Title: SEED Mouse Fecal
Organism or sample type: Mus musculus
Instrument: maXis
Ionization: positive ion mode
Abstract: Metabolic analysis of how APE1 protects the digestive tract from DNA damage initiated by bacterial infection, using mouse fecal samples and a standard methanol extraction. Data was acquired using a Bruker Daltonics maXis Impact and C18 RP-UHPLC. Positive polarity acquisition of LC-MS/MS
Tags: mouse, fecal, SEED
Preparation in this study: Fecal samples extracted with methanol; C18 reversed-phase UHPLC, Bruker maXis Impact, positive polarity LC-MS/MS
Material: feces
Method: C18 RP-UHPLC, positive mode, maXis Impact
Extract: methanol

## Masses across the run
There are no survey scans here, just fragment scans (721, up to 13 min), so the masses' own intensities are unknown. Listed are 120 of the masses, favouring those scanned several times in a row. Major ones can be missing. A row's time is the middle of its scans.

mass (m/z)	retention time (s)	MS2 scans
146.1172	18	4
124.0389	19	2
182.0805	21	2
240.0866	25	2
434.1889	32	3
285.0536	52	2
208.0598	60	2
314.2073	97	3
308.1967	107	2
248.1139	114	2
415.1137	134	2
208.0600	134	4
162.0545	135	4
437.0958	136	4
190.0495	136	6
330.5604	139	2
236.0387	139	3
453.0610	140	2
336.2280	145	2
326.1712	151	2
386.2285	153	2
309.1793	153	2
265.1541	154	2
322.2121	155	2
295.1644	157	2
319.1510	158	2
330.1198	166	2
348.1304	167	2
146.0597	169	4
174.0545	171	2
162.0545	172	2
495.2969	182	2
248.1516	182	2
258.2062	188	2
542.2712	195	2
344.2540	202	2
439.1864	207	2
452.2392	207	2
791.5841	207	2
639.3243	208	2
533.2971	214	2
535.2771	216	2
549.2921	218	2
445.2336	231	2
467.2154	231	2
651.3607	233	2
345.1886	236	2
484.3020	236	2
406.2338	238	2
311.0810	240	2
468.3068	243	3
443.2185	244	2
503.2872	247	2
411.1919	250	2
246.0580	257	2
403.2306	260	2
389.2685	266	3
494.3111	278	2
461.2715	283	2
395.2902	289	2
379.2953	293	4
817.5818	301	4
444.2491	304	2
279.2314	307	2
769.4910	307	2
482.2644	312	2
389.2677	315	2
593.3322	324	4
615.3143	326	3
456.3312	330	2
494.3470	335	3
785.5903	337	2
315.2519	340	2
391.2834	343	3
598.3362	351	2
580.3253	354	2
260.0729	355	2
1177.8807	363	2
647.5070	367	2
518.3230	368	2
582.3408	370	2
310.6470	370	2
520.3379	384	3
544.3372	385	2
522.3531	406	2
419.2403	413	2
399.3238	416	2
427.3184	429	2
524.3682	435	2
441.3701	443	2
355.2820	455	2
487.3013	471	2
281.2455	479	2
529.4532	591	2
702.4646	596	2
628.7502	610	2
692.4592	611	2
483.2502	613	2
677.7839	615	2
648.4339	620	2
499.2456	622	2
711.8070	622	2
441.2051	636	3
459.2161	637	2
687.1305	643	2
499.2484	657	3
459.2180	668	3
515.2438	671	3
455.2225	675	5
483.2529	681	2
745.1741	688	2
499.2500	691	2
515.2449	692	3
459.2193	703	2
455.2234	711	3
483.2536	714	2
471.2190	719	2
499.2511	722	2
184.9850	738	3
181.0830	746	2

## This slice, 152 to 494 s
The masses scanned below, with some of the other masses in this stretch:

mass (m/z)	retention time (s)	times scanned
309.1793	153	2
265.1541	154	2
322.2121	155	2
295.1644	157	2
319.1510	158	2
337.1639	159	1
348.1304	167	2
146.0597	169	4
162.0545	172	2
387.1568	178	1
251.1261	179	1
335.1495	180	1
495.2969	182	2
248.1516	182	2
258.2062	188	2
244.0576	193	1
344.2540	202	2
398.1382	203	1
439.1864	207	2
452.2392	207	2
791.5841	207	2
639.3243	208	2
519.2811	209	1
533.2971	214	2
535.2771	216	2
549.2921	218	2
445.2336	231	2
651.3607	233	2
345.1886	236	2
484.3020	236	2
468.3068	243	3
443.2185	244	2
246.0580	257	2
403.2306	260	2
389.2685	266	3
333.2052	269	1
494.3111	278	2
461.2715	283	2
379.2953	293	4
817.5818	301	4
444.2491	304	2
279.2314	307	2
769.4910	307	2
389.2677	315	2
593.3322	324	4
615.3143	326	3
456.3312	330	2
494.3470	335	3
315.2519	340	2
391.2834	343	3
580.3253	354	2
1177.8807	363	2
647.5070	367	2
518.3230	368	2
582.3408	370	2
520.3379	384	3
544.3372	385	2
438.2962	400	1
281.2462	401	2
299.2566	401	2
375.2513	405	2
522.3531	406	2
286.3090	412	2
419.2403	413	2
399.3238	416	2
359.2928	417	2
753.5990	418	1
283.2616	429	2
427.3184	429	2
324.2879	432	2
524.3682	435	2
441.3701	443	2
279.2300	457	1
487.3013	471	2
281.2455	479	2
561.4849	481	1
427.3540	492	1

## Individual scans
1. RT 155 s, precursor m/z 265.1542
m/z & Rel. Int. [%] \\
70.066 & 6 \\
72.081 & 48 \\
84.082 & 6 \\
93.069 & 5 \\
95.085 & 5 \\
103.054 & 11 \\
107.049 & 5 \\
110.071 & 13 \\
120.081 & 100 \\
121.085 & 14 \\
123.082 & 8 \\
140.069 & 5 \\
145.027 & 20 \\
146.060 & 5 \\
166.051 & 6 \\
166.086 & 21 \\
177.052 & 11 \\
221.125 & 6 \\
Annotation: Marker ions: 120.081 phenylalanine immonium, 72.081 valine immonium. [M+H]+ of C14H20N2O3. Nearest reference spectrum Valylphenylalanine, C(=O)(O)C(Cc1ccccc1)NC(=O)C(N)C(C)C; the fit is partial, so an isomer is as likely. (Organic acids and derivatives > Carboxylic acids and derivatives)

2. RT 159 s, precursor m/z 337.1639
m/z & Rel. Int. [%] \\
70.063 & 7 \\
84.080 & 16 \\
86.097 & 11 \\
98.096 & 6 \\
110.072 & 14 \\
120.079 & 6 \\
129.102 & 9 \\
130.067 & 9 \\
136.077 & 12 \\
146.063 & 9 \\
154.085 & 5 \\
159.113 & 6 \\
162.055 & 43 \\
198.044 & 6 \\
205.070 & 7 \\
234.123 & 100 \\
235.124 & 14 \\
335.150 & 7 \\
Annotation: Small ions: 98.096 C6H12N+, 86.097 C5H12N+, 84.080 C5H10N+.

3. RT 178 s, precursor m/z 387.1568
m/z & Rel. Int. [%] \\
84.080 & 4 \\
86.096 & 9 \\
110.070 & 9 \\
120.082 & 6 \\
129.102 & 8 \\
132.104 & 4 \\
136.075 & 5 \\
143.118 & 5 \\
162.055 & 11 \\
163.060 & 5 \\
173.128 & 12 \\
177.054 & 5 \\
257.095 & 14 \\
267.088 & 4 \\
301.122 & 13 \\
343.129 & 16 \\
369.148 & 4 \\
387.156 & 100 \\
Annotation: Ranked ion formulas (unconfirmed): C20H24ClN4O2+ 0.71. Top candidate: [M+H]+ of C20H23ClN4O2. If C20H24ClN4O2+: fragment formulas: 343.129 C18H20ClN4O+, 173.128 C8H17N2O2+. Mass differences fit H2O to 369.148.

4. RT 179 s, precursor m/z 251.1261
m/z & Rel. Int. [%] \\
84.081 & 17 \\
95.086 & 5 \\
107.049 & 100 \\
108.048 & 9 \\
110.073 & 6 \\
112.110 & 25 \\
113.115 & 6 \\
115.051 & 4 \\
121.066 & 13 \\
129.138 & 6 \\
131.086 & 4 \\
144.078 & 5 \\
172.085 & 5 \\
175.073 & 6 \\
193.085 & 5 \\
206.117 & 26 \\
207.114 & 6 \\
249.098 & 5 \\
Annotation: Small ions: 129.138 C7H17N2+, 95.086 C7H11+, 84.081 C5H10N+.

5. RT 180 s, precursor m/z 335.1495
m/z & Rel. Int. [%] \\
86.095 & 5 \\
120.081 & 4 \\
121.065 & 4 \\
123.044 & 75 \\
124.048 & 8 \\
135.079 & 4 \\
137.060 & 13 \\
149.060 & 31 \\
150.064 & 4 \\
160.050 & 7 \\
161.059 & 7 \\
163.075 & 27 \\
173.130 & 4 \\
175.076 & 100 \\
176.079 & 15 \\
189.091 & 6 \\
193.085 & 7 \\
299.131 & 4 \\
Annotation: Assigned product ions: 175.076 C11H11O2+, 149.060 C9H9O2+, 123.044 C7H7O2+. Ion C18H23O6+, likely [M+H]+ of C18H22O6; structure open. (p = 0.91)

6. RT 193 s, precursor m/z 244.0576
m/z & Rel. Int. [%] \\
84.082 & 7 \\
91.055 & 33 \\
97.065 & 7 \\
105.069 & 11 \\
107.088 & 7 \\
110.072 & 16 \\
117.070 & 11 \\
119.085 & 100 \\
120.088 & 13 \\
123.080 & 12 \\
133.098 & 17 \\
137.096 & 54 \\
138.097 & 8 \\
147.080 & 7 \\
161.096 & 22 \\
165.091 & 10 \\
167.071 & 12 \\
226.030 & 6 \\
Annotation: Ion C11H11NNaO4+, likely [M+Na]+ of C11H11NO4; structure open. Another ion of the same compound would help confirm this. (p = 0.92)

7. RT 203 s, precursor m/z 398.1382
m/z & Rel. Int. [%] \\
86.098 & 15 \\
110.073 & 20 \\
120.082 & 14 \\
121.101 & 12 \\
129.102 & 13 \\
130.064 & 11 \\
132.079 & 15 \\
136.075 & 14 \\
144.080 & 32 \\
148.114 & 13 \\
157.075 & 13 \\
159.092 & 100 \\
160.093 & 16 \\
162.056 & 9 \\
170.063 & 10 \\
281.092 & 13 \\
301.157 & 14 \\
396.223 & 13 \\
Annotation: Small ions: 144.080 C10H10N+, 130.064 C9H8N+, 121.101 C9H13+.

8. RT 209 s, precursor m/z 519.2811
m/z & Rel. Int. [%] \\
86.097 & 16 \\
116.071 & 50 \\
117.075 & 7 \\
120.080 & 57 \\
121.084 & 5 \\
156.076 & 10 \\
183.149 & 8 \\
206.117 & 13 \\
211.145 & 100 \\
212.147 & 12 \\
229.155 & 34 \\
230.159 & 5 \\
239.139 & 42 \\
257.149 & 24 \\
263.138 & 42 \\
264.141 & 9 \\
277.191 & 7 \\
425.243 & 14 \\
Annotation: Ion C26H39N4O7+, likely [M+H]+ of C26H38N4O7; structure open. (p = 0.90) Likely class: Carboxylic acids and derivatives.

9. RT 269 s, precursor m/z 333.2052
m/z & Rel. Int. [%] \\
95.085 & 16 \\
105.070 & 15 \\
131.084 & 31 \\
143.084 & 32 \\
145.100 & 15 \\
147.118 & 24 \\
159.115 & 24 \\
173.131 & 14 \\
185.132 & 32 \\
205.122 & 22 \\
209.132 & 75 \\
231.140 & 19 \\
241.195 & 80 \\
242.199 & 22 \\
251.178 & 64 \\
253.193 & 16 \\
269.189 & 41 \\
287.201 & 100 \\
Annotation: Ion C20H29O4+, likely [M+H]+ of C20H28O4; structure open. (p = 0.92)

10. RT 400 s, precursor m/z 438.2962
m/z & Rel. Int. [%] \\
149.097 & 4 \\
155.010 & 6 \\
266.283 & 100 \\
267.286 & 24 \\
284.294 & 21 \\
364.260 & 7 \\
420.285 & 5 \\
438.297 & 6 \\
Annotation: Fragment formulas: 364.260 C18H39NO4P+, 284.294 C18H38NO+, 266.283 C18H36N+, 155.010 C3H8O5P+. Tentative: LPE O-16:1 (C21H44NO6P, [M+H]+). The chain is known only by its carbons and double bonds. (ether lysophosphatidylethanolamine)

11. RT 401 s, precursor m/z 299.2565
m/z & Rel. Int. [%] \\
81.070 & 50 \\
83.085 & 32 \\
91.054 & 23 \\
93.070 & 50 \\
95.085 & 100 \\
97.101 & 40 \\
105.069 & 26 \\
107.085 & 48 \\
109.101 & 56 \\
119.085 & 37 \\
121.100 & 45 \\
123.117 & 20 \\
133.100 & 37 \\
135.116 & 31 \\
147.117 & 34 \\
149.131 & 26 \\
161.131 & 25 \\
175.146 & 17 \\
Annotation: Ion formula C18H35O3+; adduct and structure open. (p = 1.00)

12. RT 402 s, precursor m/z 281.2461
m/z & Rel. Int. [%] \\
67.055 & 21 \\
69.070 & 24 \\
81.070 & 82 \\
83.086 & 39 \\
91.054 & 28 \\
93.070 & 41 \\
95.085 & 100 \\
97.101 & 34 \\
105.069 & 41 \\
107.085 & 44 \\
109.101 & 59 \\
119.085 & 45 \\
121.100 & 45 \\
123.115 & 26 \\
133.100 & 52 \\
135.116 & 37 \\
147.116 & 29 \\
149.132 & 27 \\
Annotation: Ion formula C18H33O2+; adduct and structure open. (p = 1.00) Likely class: Fatty Acyls.

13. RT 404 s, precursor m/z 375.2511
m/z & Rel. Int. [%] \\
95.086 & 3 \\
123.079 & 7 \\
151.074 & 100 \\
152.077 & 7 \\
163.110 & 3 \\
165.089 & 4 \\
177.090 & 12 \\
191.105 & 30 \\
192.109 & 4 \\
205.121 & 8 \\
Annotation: Assigned ions: 191.105 C12H15O2+, 177.090 C11H13O2+, 151.074 C9H11O2+. [M+H]+ of C23H34O4; best candidate, uncertain: CC(=CCCC1(C)CCc2cc(O)c(C)c(C)c2O1)CCCC(C)C(=O)O. (p = 0.60).
Structure candidates for C23H34O4 [M+H]+, most likely first: CC(=CCCC1(C)CCc2cc(O)c(C)c(C)c2O1)CCCC(C)C(=O)O, p=0.60 | none of these, p=0.40

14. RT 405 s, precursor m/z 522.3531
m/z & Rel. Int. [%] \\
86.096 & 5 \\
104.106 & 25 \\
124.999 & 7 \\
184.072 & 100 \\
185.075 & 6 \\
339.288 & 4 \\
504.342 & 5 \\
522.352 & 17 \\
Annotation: Fragments are those of a lysophosphatidylcholine. Mass fits LPC 18:1, C26H52NO7P, as [M+H]+. The chain is known only by its carbons and double bonds.

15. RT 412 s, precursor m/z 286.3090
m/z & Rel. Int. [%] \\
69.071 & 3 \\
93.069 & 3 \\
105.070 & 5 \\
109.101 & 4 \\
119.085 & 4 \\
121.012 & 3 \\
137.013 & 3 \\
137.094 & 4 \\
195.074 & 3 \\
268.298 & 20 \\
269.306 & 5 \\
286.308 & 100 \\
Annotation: Ion C18H40NO+, likely [M+H]+ of C18H39NO; structure open. (p = 0.93)

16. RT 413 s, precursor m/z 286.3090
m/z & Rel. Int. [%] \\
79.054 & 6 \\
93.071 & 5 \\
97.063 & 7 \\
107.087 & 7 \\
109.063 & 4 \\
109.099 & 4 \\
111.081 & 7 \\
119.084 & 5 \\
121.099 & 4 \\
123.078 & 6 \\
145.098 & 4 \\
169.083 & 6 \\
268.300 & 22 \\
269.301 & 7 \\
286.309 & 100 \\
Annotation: Ion formula C18H40NO+; adduct and structure open. A better scan would help confirm this.

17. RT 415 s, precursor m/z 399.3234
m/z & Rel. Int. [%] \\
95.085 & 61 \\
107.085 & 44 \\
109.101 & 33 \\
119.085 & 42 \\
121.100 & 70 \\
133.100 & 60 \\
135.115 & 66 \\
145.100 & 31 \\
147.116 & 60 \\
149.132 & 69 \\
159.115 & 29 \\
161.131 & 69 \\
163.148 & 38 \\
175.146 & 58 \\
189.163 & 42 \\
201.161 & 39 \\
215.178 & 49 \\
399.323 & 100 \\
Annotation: Ion formula C27H43O2+; adduct and structure open. (p = 1.00) Likely class: Steroids and steroid derivatives.

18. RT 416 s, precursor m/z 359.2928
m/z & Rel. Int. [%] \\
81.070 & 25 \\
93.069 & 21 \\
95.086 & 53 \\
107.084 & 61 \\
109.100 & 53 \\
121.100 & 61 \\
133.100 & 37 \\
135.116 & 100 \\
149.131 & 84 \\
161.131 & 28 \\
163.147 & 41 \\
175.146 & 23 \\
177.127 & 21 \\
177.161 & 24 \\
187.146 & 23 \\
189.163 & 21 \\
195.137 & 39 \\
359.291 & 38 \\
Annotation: Ion formula C24H39O2+; adduct and structure open. (p = 1.00) Likely class: Steroids and steroid derivatives.

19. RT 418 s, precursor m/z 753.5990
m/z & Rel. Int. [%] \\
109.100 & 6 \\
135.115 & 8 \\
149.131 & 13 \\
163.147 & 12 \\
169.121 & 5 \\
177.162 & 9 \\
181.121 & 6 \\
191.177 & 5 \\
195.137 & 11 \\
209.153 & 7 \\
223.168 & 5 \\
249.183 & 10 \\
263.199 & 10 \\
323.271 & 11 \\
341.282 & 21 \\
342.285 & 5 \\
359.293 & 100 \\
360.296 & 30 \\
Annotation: Peaks explained: 359.293 C24H39O2+, 341.282 C24H37O+. Ion formula C48H81O6+; adduct and structure open. (p = 1.00) Likely class: Steroids and steroid derivatives.

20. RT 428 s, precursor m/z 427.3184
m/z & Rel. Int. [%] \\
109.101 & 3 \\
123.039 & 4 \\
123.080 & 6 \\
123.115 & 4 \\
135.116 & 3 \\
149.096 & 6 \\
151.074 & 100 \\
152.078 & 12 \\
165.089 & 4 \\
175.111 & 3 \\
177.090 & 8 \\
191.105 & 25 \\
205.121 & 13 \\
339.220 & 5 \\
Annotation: Fragment formulas: 191.105 C12H15O2+, 151.074 C9H11O2+. Best ion formula, uncertain: C28H43O3+. (p = 0.82). Likely class: Prenol lipids.
Structure candidates for C28H42O3 [M+H]+, most likely first: 13'-Hydroxy-gamma-tocotrienol, CC(=CCCC(C)=CCCC(C)=CCCC1(C)CCc2cc(O)c(C)c(C)c2O1)CO, p=0.30 | none of these, p=0.70

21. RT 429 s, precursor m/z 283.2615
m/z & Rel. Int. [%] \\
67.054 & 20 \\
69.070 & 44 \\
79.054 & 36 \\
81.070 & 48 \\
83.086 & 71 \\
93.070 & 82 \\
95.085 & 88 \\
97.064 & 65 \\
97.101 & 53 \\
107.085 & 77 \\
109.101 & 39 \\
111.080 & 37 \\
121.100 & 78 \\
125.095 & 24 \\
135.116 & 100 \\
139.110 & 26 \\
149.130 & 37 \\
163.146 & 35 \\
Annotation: Peaks explained: 135.116 C10H15+, 95.085 C7H11+, 93.070 C7H9+. Ion C18H35O2+, likely [M+H]+ of C18H34O2; structure open. (p = 0.86) Likely class: Fatty Acyls.

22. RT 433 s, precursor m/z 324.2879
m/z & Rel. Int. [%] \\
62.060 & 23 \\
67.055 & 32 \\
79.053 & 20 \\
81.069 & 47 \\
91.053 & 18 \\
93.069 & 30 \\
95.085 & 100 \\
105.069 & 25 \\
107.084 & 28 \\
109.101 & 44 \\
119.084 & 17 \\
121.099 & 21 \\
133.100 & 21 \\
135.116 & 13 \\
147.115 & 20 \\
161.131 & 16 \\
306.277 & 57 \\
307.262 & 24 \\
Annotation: Assigned ions: 306.277 C20H36NO+, 95.085 C7H11+. Ion formula C20H38NO2+; adduct and structure open. (p = 1.00)

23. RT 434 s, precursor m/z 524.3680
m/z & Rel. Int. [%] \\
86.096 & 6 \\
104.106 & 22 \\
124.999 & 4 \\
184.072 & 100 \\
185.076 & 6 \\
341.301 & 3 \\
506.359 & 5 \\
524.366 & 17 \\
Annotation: Level 3: LPC 18:0 | C26H54NO7P | [M+H]+.

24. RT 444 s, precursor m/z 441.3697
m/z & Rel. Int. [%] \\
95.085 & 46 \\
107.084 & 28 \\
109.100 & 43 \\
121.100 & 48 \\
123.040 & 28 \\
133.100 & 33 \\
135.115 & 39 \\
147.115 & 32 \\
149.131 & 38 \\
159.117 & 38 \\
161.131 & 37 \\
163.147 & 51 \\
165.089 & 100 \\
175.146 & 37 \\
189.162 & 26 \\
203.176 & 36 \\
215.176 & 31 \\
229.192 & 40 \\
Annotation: Ion formula C30H49O2+; adduct and structure open. (p = 0.96) Likely class: Prenol lipids.

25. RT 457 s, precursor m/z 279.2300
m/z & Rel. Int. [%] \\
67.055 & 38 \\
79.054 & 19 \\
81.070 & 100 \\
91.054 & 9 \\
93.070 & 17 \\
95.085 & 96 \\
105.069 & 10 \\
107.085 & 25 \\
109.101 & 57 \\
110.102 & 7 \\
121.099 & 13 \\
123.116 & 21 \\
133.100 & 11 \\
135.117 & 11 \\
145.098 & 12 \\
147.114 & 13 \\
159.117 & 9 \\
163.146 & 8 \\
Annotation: Ion formula C18H31O2+; adduct and structure open. (p = 1.00) Likely class: Fatty Acyls.

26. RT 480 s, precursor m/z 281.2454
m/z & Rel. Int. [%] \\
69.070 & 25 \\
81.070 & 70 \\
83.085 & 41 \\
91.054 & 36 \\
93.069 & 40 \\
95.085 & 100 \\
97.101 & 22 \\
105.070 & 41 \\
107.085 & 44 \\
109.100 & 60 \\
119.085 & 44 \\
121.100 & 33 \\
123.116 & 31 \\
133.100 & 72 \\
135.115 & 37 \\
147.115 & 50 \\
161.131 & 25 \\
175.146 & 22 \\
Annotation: Ion formula C18H33O2+; adduct and structure open. (p = 1.00) Likely class: Fatty Acyls.

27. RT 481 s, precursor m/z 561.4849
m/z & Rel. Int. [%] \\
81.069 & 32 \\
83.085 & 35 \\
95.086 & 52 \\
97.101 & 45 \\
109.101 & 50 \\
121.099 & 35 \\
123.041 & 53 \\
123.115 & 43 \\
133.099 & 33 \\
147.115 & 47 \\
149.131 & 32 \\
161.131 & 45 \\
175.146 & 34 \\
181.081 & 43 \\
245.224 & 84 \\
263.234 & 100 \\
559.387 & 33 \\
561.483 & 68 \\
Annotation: Ion formula C36H65O4+; adduct and structure open. (p = 1.00) Likely class: Fatty Acyls.

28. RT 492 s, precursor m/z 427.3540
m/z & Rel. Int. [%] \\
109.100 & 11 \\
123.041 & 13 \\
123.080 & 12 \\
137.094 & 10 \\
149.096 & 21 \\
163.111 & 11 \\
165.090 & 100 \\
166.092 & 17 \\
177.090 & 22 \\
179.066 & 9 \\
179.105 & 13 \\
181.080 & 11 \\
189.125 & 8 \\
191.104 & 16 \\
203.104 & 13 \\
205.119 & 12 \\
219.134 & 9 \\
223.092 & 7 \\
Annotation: Ion formula C29H47O2+; adduct and structure open. (p = 0.94). Likely class: Prenol lipids.
Structure candidates for C29H46O2 [M+H]+, most likely first: CC(C)=CCCC(C)=CCCC(C)CCCC1(C)CCc2c(C)c(O)c(C)c(C)c2O1, p=0.48 | none of these, p=0.52

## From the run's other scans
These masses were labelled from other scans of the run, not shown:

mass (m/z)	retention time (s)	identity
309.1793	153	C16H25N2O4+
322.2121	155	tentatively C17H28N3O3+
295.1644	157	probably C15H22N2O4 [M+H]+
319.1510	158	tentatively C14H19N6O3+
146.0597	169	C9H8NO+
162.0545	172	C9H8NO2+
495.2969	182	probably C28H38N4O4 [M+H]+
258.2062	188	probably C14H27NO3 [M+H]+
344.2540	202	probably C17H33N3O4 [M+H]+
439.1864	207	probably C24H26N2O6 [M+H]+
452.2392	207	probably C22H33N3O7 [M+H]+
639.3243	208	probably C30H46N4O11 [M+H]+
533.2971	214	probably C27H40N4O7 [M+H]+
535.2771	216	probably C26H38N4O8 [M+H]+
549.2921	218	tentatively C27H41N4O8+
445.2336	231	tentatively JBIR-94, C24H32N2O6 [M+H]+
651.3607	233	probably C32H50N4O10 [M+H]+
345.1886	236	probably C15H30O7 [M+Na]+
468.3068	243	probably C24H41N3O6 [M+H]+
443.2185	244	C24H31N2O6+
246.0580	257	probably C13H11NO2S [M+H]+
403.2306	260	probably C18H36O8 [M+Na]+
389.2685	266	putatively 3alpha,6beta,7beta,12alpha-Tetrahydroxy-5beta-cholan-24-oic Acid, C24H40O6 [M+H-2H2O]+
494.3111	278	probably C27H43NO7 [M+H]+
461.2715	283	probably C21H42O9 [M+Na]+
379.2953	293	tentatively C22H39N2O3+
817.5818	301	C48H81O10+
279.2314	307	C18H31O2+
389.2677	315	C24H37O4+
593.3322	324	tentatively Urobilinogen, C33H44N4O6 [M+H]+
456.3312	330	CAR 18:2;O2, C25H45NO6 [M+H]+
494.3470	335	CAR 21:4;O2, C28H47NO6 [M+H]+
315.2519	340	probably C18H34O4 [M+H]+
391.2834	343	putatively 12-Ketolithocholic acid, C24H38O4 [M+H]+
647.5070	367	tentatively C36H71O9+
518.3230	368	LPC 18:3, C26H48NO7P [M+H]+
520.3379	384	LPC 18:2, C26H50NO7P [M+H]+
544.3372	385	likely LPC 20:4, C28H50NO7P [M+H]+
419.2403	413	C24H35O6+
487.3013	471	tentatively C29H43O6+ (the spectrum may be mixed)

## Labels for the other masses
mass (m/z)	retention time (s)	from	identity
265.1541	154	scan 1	tentatively Valylphenylalanine or an isomer, C14H20N2O3 [M+H]+
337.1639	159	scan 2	unknown
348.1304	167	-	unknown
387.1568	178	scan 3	unknown
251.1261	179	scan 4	unknown
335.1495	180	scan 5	probably C18H22O6 [M+H]+
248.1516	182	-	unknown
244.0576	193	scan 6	probably C11H11NO4 [M+Na]+
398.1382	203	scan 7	unknown
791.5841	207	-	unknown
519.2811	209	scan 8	probably C26H38N4O7 [M+H]+
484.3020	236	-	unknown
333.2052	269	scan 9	probably C20H28O4 [M+H]+
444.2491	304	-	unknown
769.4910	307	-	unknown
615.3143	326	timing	probably [M+Na]+ of the molecule that gives 593.3322 (tentatively Urobilinogen)
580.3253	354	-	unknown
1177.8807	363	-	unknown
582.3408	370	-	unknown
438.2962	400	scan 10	tentatively LPE O-16:1 or an isomer, C21H44NO6P [M+H]+
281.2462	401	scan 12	C18H33O2+
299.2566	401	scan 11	C18H35O3+
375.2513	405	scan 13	tentatively CC(=CCCC1(C)CCc2cc(O)c(C)c(C)c2O1)CCCC(C)C(=O)O, C23H34O4 [M+H]+
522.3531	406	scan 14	LPC 18:1, C26H52NO7P [M+H]+
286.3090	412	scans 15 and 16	probably C18H39NO [M+H]+
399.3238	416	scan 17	C27H43O2+
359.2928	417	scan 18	C24H39O2+
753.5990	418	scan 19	C48H81O6+
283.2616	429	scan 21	probably C18H34O2 [M+H]+
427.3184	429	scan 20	tentatively C28H43O3+
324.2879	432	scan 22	C20H38NO2+
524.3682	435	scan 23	LPC 18:0, C26H54NO7P [M+H]+
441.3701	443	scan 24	C30H49O2+
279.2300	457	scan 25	C18H31O2+
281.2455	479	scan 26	C18H33O2+
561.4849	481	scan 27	C36H65O4+
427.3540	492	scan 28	C29H47O2+

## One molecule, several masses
- At 324 s, 2 masses probably come from one molecule, tentatively Urobilinogen (C33H44N4O6): 593.3322 [M+H]+ and 615.3143 [M+Na]+.